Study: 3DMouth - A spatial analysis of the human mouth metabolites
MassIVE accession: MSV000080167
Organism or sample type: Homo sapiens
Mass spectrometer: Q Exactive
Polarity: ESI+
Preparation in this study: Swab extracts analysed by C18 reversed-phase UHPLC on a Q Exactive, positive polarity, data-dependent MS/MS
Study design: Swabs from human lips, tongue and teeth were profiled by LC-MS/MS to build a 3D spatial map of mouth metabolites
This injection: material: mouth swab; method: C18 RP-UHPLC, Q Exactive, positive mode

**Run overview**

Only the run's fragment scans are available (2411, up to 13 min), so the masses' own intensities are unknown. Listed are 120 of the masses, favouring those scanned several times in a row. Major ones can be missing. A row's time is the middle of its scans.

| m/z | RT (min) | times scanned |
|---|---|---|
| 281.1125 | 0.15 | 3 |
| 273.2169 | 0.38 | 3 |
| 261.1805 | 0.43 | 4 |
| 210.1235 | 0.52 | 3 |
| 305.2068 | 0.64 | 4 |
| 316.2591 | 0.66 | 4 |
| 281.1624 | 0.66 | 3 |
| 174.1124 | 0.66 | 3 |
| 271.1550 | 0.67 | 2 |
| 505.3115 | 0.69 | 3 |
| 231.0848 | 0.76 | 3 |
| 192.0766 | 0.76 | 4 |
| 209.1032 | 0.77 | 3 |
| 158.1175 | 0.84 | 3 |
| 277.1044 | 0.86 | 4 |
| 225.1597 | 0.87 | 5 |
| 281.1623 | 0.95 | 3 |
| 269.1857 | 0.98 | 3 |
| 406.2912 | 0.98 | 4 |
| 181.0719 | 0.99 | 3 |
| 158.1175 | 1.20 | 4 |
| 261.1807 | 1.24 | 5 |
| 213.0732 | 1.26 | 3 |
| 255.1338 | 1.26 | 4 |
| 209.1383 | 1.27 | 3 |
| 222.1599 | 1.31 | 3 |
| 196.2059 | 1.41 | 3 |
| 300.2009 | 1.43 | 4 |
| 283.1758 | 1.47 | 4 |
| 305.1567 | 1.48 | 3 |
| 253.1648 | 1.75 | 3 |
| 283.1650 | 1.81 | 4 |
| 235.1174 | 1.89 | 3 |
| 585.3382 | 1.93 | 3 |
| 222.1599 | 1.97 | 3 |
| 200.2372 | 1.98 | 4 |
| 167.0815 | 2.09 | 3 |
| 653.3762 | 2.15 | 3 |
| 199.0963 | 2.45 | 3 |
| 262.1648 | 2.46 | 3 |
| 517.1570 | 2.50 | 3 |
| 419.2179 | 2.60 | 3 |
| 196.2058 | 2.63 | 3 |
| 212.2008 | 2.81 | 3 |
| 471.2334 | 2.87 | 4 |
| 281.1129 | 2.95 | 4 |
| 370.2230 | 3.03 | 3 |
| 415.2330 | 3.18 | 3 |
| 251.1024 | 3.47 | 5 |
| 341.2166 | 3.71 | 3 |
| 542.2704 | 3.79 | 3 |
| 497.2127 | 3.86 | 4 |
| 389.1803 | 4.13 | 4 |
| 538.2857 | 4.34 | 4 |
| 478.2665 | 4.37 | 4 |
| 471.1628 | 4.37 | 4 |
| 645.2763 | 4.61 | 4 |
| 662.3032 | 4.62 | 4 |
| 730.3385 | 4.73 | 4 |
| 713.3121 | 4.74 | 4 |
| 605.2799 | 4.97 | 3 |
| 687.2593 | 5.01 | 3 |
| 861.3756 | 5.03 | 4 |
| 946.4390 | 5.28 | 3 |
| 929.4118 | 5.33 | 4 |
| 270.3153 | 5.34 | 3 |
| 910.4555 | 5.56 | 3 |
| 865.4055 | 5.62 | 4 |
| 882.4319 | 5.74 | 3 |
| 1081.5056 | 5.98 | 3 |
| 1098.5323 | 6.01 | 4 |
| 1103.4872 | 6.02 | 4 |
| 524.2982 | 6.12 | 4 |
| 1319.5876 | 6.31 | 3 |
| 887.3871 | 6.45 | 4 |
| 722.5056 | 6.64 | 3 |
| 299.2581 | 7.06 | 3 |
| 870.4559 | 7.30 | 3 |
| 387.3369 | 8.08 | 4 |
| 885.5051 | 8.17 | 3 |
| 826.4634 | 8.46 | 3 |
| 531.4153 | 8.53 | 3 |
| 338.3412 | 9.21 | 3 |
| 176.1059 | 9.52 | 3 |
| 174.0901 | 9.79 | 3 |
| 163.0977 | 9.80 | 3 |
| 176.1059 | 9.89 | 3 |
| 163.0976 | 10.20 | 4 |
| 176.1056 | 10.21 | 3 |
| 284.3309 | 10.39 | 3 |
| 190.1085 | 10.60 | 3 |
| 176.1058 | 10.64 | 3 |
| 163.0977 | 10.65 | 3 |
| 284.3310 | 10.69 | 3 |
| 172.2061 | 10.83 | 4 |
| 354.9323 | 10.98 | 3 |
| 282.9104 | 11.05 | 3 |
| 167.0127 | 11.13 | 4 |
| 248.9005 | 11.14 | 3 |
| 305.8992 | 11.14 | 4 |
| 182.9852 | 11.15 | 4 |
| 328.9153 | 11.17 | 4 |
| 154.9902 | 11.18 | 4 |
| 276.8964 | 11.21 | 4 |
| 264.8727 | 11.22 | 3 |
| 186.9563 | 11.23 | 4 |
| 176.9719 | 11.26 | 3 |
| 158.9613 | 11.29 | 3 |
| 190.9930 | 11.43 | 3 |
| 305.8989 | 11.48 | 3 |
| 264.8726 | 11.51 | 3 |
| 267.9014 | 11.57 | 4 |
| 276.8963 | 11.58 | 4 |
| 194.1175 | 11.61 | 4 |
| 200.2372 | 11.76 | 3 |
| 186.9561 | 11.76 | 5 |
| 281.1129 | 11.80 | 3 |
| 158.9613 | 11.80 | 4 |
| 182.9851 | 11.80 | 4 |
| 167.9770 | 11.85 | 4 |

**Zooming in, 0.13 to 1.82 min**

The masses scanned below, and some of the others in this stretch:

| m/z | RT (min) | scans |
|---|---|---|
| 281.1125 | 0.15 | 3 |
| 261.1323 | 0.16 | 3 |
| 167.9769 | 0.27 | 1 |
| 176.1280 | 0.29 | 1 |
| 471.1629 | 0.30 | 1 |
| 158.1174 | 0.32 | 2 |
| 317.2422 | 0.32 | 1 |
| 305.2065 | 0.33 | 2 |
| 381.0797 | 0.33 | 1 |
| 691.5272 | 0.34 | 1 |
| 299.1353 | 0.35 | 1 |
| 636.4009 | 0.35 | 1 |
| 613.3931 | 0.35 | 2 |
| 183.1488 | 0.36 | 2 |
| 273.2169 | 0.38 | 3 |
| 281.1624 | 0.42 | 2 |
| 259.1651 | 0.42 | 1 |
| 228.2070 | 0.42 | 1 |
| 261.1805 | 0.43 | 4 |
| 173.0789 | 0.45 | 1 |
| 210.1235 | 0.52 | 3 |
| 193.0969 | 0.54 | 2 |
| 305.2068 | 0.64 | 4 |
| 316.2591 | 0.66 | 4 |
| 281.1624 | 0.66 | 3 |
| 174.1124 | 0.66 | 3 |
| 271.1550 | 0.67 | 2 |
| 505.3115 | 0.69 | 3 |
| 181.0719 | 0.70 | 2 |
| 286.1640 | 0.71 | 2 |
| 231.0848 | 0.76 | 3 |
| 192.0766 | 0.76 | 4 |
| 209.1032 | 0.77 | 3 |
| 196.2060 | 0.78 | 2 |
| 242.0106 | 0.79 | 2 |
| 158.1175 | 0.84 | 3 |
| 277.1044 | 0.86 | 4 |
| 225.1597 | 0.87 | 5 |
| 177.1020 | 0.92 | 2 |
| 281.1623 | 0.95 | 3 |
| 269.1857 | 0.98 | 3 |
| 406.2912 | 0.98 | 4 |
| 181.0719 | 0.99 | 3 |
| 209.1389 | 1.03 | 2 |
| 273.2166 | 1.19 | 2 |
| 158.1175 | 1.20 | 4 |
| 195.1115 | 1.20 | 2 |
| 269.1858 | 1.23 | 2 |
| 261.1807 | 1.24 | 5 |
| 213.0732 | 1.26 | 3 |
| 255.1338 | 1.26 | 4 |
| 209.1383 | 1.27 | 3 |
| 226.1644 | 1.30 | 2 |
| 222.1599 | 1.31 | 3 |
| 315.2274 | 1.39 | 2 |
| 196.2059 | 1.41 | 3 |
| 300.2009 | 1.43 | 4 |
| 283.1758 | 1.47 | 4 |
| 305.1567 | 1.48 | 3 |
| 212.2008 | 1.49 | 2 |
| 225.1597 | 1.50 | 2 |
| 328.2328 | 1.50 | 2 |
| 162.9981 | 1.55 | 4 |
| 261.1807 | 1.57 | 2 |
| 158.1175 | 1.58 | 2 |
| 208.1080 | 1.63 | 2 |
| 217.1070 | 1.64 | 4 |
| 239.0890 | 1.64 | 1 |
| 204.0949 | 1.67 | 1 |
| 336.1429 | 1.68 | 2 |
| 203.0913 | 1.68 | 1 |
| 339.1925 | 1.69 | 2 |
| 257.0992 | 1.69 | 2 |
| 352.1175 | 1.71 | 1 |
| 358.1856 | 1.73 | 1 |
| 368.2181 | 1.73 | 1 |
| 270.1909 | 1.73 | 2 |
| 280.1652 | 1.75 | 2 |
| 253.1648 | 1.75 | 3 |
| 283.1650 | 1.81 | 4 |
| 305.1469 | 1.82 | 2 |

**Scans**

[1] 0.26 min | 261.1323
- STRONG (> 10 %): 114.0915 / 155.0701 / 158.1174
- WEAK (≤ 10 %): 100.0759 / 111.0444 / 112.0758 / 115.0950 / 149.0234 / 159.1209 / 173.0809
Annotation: Ion formula probably C12H21O6+. This scan alone may not settle the call. Much of the strong signal is not assigned to this ion.

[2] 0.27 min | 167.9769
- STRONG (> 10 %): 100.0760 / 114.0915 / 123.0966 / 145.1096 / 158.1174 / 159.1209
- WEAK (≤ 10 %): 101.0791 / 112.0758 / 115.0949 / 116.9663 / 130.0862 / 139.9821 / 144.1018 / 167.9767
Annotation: Likely inorganic or metal-containing ion. This scan alone may not settle the call.

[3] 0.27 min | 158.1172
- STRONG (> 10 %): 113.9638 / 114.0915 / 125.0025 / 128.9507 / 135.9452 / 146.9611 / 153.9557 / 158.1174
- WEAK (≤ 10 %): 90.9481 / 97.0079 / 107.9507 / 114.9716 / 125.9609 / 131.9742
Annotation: Composition C8H16NO2+; not identified further. This scan alone may not settle the call.

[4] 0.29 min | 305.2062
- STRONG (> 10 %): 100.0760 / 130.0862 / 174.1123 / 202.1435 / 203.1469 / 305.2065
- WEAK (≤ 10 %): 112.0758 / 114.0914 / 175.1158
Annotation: Formula candidates: C14H29N2O5+ 0.57. If right, neutral C14H28N2O5, [M+H]+. Assuming C14H29N2O5+: fragments: 202.1435 C10H20NO3+, 174.1123 C8H16NO3+, 130.0862 C6H12NO2+, 114.0914 C6H12NO+, 112.0758 C6H10NO+, 100.0760 C5H10NO+.

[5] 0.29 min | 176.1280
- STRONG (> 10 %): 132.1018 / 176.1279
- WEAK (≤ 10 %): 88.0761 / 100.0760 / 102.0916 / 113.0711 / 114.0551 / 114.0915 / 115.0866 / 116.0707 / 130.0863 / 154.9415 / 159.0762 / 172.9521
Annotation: Likely formula C8H17NO3 ([M+H]+, ion C8H18NO3+).
Assigned peaks:
  m/z 176.1279 C8H18NO3+ precursor
  m/z 132.1018 C6H14NO2+ (C2H4O lost)
  m/z 130.0863 C6H12NO2+ (C2H6O lost)
  m/z 116.0707 C5H10NO2+ (C3H8O lost)
  m/z 114.0915 C6H12NO+ (C2H6O2 lost)
  m/z 114.0551 C5H8NO2+
  m/z 102.0916 C5H12NO+ (C3H6O2 lost)
  m/z 100.0760 C5H10NO+ (C3H8O2 lost)
  m/z 88.0761 C4H10NO+ (C4H8O2 lost)
Candidates for C8H18NO3 [M]+, with the chance of each:
  2-[4-(2-hydroxyethyl)morpholin-4-ium-4-yl]ethanol, OCC[N+]1(CCO)CCOCC1, p=0.10
  something else, p=0.90

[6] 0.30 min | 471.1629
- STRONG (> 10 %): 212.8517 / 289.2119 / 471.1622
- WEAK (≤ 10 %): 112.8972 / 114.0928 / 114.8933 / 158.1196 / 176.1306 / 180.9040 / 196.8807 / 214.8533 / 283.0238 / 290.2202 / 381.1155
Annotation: Composition C20H32KO10+; not identified further. Another ion of the same compound would help confirm this.

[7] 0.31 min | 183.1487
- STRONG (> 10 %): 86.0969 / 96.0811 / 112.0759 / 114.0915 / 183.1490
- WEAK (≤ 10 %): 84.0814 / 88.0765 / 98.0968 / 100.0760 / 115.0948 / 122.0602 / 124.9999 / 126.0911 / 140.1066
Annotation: Likely formula C10H18N2O ([M+H]+, ion C10H19N2O+). This scan alone may not settle the call.
Assigned peaks:
  m/z 183.1490 C10H19N2O+ precursor
  m/z 140.1066 C8H14NO+ (C2H5N lost)
  m/z 114.0915 C6H12NO+ (C4H7N lost)
  m/z 112.0759 C6H10NO+ (C4H9N lost)
  m/z 100.0760 C5H10NO+ (C5H9N lost)
  m/z 98.0968 C6H12N+ (C4H7NO lost)
  m/z 96.0811 C6H10N+ (C4H9NO lost)
  m/z 86.0969 C5H12N+ (C5H7NO lost)
  m/z 84.0814 C5H10N+ (C5H9NO lost)

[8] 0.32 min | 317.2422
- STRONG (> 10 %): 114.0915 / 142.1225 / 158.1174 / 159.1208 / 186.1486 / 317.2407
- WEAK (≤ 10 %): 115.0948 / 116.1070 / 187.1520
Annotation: Formula candidates: C16H33N2O4+ 0.59. If right, neutral C16H32N2O4, [M+H]+. Assuming C16H33N2O4+: assigned product ions: 186.1486 C10H20NO2+, 158.1174 C8H16NO2+, 142.1225 C8H16NO+, 114.0915 C6H12NO+.

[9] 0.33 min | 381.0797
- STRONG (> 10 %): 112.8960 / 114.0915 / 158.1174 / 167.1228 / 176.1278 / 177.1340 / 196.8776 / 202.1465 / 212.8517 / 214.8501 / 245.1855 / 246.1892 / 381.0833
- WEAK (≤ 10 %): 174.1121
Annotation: Likely inorganic or metal-containing ion. This scan alone may not settle the call.

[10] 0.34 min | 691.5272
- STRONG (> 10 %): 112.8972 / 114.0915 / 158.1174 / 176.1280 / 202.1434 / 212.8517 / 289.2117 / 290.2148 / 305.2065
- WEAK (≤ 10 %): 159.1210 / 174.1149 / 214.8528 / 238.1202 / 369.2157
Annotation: Likely inorganic or metal-containing ion. This scan alone may not settle the call.

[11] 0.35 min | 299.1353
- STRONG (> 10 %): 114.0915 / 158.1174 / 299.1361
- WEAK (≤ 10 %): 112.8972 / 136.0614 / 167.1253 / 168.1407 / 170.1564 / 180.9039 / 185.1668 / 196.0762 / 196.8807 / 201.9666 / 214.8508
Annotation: Losses from the precursor: C2H8NO4P to 158.1174.

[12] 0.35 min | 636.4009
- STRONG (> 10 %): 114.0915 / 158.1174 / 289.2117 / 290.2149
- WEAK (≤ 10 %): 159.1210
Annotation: Formula candidates: C35H59NO7P+ 0.34.

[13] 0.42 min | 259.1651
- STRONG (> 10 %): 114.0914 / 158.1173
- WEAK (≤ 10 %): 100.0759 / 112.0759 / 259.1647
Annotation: Likely formula C12H22N2O4 ([M+H]+, ion C12H23N2O4+).
Assigned peaks:
  m/z 259.1647 C12H23N2O4+ precursor
  m/z 158.1173 C8H16NO2+ (C4H7NO2 lost)
  m/z 114.0914 C6H12NO+ (C6H11NO3 lost)
  m/z 112.0759 C6H10NO+ (C6H13NO3 lost)

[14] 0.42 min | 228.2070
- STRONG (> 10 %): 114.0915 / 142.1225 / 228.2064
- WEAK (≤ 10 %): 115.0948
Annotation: Ion formula probably C12H26N3O+.
Assigned peaks:
  m/z 228.2064 C12H26N3O+ precursor
  m/z 142.1225 C8H16NO+ (C4H10N2 lost)
  m/z 114.0915 C6H12NO+ (C6H14N2 lost)

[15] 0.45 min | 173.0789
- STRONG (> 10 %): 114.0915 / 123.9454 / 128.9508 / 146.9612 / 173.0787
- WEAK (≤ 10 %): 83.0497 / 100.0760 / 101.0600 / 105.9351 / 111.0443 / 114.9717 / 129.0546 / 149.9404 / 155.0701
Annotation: Unassigned.

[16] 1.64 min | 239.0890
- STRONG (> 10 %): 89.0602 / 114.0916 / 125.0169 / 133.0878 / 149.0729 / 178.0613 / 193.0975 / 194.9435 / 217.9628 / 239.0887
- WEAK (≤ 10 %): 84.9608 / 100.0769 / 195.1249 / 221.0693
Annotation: Ion formula probably C10H16NaO5+. Another ion of the same compound would help confirm this.

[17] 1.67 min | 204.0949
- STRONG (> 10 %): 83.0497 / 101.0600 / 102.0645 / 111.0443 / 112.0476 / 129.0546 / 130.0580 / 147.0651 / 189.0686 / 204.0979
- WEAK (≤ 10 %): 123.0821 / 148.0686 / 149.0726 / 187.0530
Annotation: Composition C9H15O5+; not identified further. The selected precursor is its M+1 isotope peak.

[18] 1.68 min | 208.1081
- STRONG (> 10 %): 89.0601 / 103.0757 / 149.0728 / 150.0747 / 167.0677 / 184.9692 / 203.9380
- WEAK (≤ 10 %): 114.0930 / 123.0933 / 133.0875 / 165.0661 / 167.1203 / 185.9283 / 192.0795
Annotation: Likely formula C10H13N3O2 ([M+H]+, ion C10H14N3O2+).
Assigned peaks:
  m/z 192.0795 C9H10N3O2+ (CH4 lost)
  m/z 165.0661 C8H9N2O2+ (C2H5N lost)
  m/z 149.0728 C8H9N2O+ (C2H5NO lost)
  m/z 123.0933 C7H11N2+ (C3H3NO2 lost)
  m/z 114.0930 C6H12NO+ (C4H2N2O lost)
  m/z 103.0757 C5H11O2+ (C5H3N3 lost)

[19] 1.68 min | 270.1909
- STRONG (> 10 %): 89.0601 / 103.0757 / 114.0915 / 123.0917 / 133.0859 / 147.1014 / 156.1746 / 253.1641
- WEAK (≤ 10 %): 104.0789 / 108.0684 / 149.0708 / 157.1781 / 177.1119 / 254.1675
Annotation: Composition C11H28NO6+; not identified further. Class: Organooxygen compounds.
Assigned peaks:
  m/z 253.1641 C11H25O6+ (NH3 lost)
  m/z 177.1119 C8H17O4+
  m/z 156.1746 C10H22N+
  m/z 147.1014 C7H15O3+
  m/z 133.0859 C6H13O3+
  m/z 103.0757 C5H11O2+
  m/z 89.0601 C4H9O2+

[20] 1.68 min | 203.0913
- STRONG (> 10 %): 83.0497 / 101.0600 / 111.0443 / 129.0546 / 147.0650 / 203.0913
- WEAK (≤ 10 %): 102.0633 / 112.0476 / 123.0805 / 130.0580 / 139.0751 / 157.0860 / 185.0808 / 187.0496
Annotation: Likely formula C9H14O5 ([M+H]+, ion C9H15O5+).
Assigned peaks:
  m/z 203.0913 C9H15O5+ precursor
  m/z 157.0860 C8H13O3+ (CH2O2 lost)
  m/z 147.0650 C6H11O4+ (C3H4O lost)
  m/z 129.0546 C6H9O3+ (C3H6O2 lost)
  m/z 123.0805 C8H11O+ (CH4O4 lost)
  m/z 111.0443 C6H7O2+ (C3H8O3 lost)
  m/z 101.0600 C5H9O2+ (C4H6O3 lost)
  m/z 83.0497 C5H7O+ (C4H8O4 lost)
Candidates, with the chance of each:
  6-(2,3-dihydroxypropoxy)-6-oxohexanoic acid, O=C(O)CCCCC(=O)OCC(O)CO as [M+H-H2O]+, p=0.09
  6-(oxiran-2-ylmethoxy)-6-oxohexanoic acid, O=C(O)CCCCC(=O)OCC1CO1 as [M+H]+, p=0.03
  O=C1CCCCC(=O)OCC(O)CO1 as [M+H]+ (in silico), p=0.03
  something else, p=0.85

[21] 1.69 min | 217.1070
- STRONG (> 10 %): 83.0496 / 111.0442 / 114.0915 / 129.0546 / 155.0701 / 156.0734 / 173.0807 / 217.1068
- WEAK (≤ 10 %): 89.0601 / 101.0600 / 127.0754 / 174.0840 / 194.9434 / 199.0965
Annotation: Ion formula probably C10H17O5+.
Assigned peaks:
  m/z 217.1068 C10H17O5+ precursor
  m/z 199.0965 C10H15O4+ (H2O lost)
  m/z 173.0807 C8H13O4+ (C2H4O lost)
  m/z 129.0546 C6H9O3+ (C4H8O2 lost)
  m/z 127.0754 C7H11O2+ (C3H6O3 lost)
  m/z 111.0442 C6H7O2+ (C4H10O3 lost)
  m/z 101.0600 C5H9O2+ (C5H8O3 lost)
  m/z 89.0601 C4H9O2+ (C6H8O3 lost)
  m/z 83.0496 C5H7O+ (C5H10O4 lost)

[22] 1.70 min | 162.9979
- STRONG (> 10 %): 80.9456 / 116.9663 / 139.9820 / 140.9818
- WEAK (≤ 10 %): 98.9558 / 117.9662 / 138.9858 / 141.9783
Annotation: Likely inorganic or metal-containing ion.

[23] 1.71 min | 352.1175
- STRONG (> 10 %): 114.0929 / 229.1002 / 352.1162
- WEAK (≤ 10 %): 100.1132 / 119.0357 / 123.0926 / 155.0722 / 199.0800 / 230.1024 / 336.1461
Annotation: Formula candidates: C12H22N3O7S+ 0.20. By mass alone: 123.0926 C7H11N2+, 100.1132 C6H14N+.

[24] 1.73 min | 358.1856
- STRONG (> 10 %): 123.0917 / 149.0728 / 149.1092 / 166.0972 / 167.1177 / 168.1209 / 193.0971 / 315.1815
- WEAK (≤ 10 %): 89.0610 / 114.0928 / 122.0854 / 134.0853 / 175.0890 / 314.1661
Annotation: Likely formula C18H23N5O3 ([M+H]+, ion C18H24N5O3+).
Assigned peaks:
  m/z 315.1815 C17H23N4O2+ (HNCO lost)
  m/z 193.0971 C10H13N2O2+ (C8H11N3O lost)
  m/z 175.0890 C10H11N2O+ (C8H13N3O2 lost)
  m/z 167.1177 C9H15N2O+ (C9H9N3O2 lost)
  m/z 166.0972 C8H12N3O+ (C10H12N2O2 lost)
  m/z 149.1092 C9H13N2+
  m/z 149.0728 C8H9N2O+
  m/z 123.0917 C7H11N2+
  m/z 114.0928 C6H12NO+

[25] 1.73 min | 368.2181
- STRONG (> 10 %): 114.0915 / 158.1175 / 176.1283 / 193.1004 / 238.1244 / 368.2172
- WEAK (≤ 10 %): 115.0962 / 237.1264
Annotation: Formula candidates: C18H30N3O5+ 0.33; C23H30NO3+ 0.17.

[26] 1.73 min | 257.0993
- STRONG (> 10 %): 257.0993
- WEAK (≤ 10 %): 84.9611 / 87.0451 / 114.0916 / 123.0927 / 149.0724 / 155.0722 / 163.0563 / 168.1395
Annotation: Composition C10H18NaO6+; not identified further. Another ion of the same compound would help confirm this.

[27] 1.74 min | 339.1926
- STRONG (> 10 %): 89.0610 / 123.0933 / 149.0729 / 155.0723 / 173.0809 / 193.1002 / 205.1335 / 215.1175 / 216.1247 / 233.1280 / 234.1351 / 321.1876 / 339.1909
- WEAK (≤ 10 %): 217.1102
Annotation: Likely formula C17H26N2O5 ([M+H]+, ion C17H27N2O5+).
Assigned peaks:
  m/z 339.1909 C17H27N2O5+ precursor
  m/z 234.1351 C10H20NO5+ (C7H7N lost)
  m/z 233.1280 C13H17N2O2+ (C4H10O3 lost)
  m/z 216.1247 C10H18NO4+ (C7H9NO lost)
  m/z 205.1335 C12H17N2O+ (C5H10O4 lost)
  m/z 193.1002 C15H13+
  m/z 173.0809 C8H13O4+ (C9H14N2O lost)
  m/z 149.0729 C8H9N2O+ (C9H18O4 lost)
  m/z 123.0933 C7H11N2+

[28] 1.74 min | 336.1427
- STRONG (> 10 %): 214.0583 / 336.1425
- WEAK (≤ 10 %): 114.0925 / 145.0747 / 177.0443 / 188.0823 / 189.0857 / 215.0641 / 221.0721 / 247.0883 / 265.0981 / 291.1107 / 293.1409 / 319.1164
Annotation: Ion formula probably C16H19N5NaO2+. This scan alone may not settle the call.
Assigned peaks:
  m/z 336.1425 C16H19N5NaO2+ precursor
  m/z 319.1164 C16H16N4NaO2+ (NH3 lost)
  m/z 293.1409 C15H18N4NaO+ (HNCO lost)
  m/z 221.0721 C14H9N2O+
  m/z 214.0583 C9H9N3NaO2+ (C7H10N2 lost)
  m/z 188.0823 C10H10N3O+ (C6H9N2NaO lost)
  m/z 114.0925 C6H12NO+

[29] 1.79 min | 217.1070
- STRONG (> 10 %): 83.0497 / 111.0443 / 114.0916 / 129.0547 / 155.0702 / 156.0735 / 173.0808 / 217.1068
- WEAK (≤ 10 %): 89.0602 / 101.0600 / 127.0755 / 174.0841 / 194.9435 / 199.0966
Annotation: Ion formula probably C10H17O5+. Class: Carboxylic acids and derivatives.
Assigned peaks:
  m/z 217.1068 C10H17O5+ precursor
  m/z 199.0966 C10H15O4+ (H2O lost)
  m/z 173.0808 C8H13O4+ (C2H4O lost)
  m/z 129.0547 C6H9O3+ (C4H8O2 lost)
  m/z 127.0755 C7H11O2+ (C3H6O3 lost)
  m/z 111.0443 C6H7O2+ (C4H10O3 lost)
  m/z 101.0600 C5H9O2+ (C5H8O3 lost)
  m/z 89.0602 C4H9O2+ (C6H8O3 lost)
  m/z 83.0497 C5H7O+ (C5H10O4 lost)

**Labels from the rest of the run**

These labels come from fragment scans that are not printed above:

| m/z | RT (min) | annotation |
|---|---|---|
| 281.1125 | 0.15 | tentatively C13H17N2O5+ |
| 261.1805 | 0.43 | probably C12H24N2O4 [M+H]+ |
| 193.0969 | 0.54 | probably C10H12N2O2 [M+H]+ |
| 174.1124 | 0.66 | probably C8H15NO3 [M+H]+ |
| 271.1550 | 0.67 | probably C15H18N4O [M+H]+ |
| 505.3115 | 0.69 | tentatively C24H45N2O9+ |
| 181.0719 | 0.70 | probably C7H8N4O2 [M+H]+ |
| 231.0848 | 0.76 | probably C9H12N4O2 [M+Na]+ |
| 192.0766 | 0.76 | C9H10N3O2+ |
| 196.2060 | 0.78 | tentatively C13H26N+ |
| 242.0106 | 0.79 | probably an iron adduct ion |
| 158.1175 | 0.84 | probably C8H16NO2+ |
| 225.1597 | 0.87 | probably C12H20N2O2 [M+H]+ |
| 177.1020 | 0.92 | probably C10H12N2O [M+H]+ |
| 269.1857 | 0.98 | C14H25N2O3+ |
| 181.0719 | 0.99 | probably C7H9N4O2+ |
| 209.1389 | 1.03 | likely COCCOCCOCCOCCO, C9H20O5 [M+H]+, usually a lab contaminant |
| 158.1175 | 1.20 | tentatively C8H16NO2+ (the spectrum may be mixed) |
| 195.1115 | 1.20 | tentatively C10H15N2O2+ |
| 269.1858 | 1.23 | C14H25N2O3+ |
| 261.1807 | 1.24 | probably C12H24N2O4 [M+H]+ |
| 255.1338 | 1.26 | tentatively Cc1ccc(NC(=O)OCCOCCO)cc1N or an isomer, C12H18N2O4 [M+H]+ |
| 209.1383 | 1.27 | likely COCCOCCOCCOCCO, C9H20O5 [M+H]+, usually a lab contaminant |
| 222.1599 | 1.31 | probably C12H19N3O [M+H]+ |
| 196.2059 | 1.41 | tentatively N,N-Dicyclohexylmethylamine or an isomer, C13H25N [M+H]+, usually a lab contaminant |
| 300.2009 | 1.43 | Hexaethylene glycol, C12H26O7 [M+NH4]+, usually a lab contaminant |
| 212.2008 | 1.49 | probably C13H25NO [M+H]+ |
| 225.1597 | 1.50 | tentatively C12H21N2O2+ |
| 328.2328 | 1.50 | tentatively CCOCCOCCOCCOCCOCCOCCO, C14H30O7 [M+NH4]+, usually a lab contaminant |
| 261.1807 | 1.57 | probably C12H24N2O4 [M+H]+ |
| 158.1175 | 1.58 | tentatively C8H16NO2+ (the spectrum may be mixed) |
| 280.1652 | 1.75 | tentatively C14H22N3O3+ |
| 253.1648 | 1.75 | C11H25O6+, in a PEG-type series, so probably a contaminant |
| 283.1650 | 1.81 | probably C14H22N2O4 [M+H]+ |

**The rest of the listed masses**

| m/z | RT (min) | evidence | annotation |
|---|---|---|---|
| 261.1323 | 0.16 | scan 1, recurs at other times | tentatively C12H21O6+ (the spectrum may be mixed) (perhaps background, or a peak's tail) |
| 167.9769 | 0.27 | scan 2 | probably an inorganic or metal-containing ion |
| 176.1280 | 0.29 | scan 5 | probably C8H17NO3 [M+H]+ |
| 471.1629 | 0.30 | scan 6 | probably C20H32KO10+ |
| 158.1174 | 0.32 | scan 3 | probably C8H16NO2+ |
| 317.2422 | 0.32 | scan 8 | unassigned |
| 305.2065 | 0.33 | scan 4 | unassigned |
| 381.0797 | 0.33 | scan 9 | probably an inorganic or metal-containing ion |
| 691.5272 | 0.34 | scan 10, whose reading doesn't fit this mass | unassigned |
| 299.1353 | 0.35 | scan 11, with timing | probably [M+K]+ of the molecule that gives 261.1805 (C12H24N2O4) |
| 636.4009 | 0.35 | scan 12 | unassigned |
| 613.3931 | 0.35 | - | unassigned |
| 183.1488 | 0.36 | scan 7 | probably C10H18N2O [M+H]+ |
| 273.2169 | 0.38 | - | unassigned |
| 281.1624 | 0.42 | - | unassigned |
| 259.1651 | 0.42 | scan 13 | probably C12H22N2O4 [M+H]+ |
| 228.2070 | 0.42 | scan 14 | tentatively C12H26N3O+ |
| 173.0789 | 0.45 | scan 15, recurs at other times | unassigned (perhaps background, or a peak's tail) |
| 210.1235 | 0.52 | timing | probably [M+NH4]+ of the molecule that gives 193.0969 (C10H12N2O2) |
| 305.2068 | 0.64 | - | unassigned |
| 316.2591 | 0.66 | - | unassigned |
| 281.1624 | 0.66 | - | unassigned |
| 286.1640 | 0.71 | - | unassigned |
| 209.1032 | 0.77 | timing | probably [M+H]+ of the molecule that gives 231.0848 (C9H12N4O2) |
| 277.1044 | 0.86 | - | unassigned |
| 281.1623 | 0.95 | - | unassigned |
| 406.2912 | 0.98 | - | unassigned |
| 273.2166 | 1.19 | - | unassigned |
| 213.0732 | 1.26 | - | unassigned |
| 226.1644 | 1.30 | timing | probably [M+NH4]+ of the molecule that gives 209.1383 (likely COCCOCCOCCOCCO), usually a lab contaminant |
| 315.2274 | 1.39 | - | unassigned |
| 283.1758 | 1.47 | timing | probably [M+H]+ of the molecule that gives 300.2009 (Hexaethylene glycol), usually a lab contaminant |
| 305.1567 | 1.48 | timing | probably [M+Na]+ of the molecule that gives 300.2009 (Hexaethylene glycol), usually a lab contaminant |
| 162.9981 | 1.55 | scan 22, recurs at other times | probably an inorganic or metal-containing ion (perhaps background, or a peak's tail) |
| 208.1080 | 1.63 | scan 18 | probably C10H13N3O2 [M+H]+ |
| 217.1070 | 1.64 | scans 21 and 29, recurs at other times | tentatively C10H17O5+ (perhaps background, or a peak's tail) |
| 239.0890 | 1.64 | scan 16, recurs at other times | tentatively C10H16NaO5+ (perhaps background, or a peak's tail) |
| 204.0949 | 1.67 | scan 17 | perhaps an isotope peak of C9H15O5+ |
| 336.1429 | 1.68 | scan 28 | tentatively C16H19N5NaO2+ |
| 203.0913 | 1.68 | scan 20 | probably C9H14O5 [M+H]+ |
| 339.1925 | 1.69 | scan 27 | probably C17H26N2O5 [M+H]+ |
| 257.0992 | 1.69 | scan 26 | probably C10H18NaO6+ |
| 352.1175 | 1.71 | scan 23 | unassigned |
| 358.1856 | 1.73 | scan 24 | probably C18H23N5O3 [M+H]+ |
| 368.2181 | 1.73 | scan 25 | unassigned |
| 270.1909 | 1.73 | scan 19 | C11H28NO6+, in a PEG-type series, so probably a contaminant |
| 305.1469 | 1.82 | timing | probably [M+Na]+ of the molecule that gives 283.1650 (C14H22N2O4) |

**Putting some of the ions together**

- At 0.43 min, 2 masses probably come from one molecule, C12H24N2O4: 261.1805 [M+H]+ and 299.1353 [M+K]+.
- At 0.54 min, 2 masses probably come from one molecule, C10H12N2O2: 193.0969 [M+H]+ and 210.1235 [M+NH4]+.
- At 0.76 min, 2 masses probably come from one molecule, C9H12N4O2: 231.0848 [M+Na]+ and 209.1032 [M+H]+.
- At 1.27 min, 2 masses probably come from one molecule, likely COCCOCCOCCOCCO (C9H20O5), usually a lab contaminant: 209.1383 [M+H]+ and 226.1644 [M+NH4]+.
- At 1.43 min, 3 masses probably come from one molecule, Hexaethylene glycol (C12H26O7), usually a lab contaminant: 300.2009 [M+NH4]+, 283.1758 [M+H]+ and 305.1567 [M+Na]+.
- At 1.81 min, 2 masses probably come from one molecule, C14H22N2O4: 283.1650 [M+H]+ and 305.1469 [M+Na]+.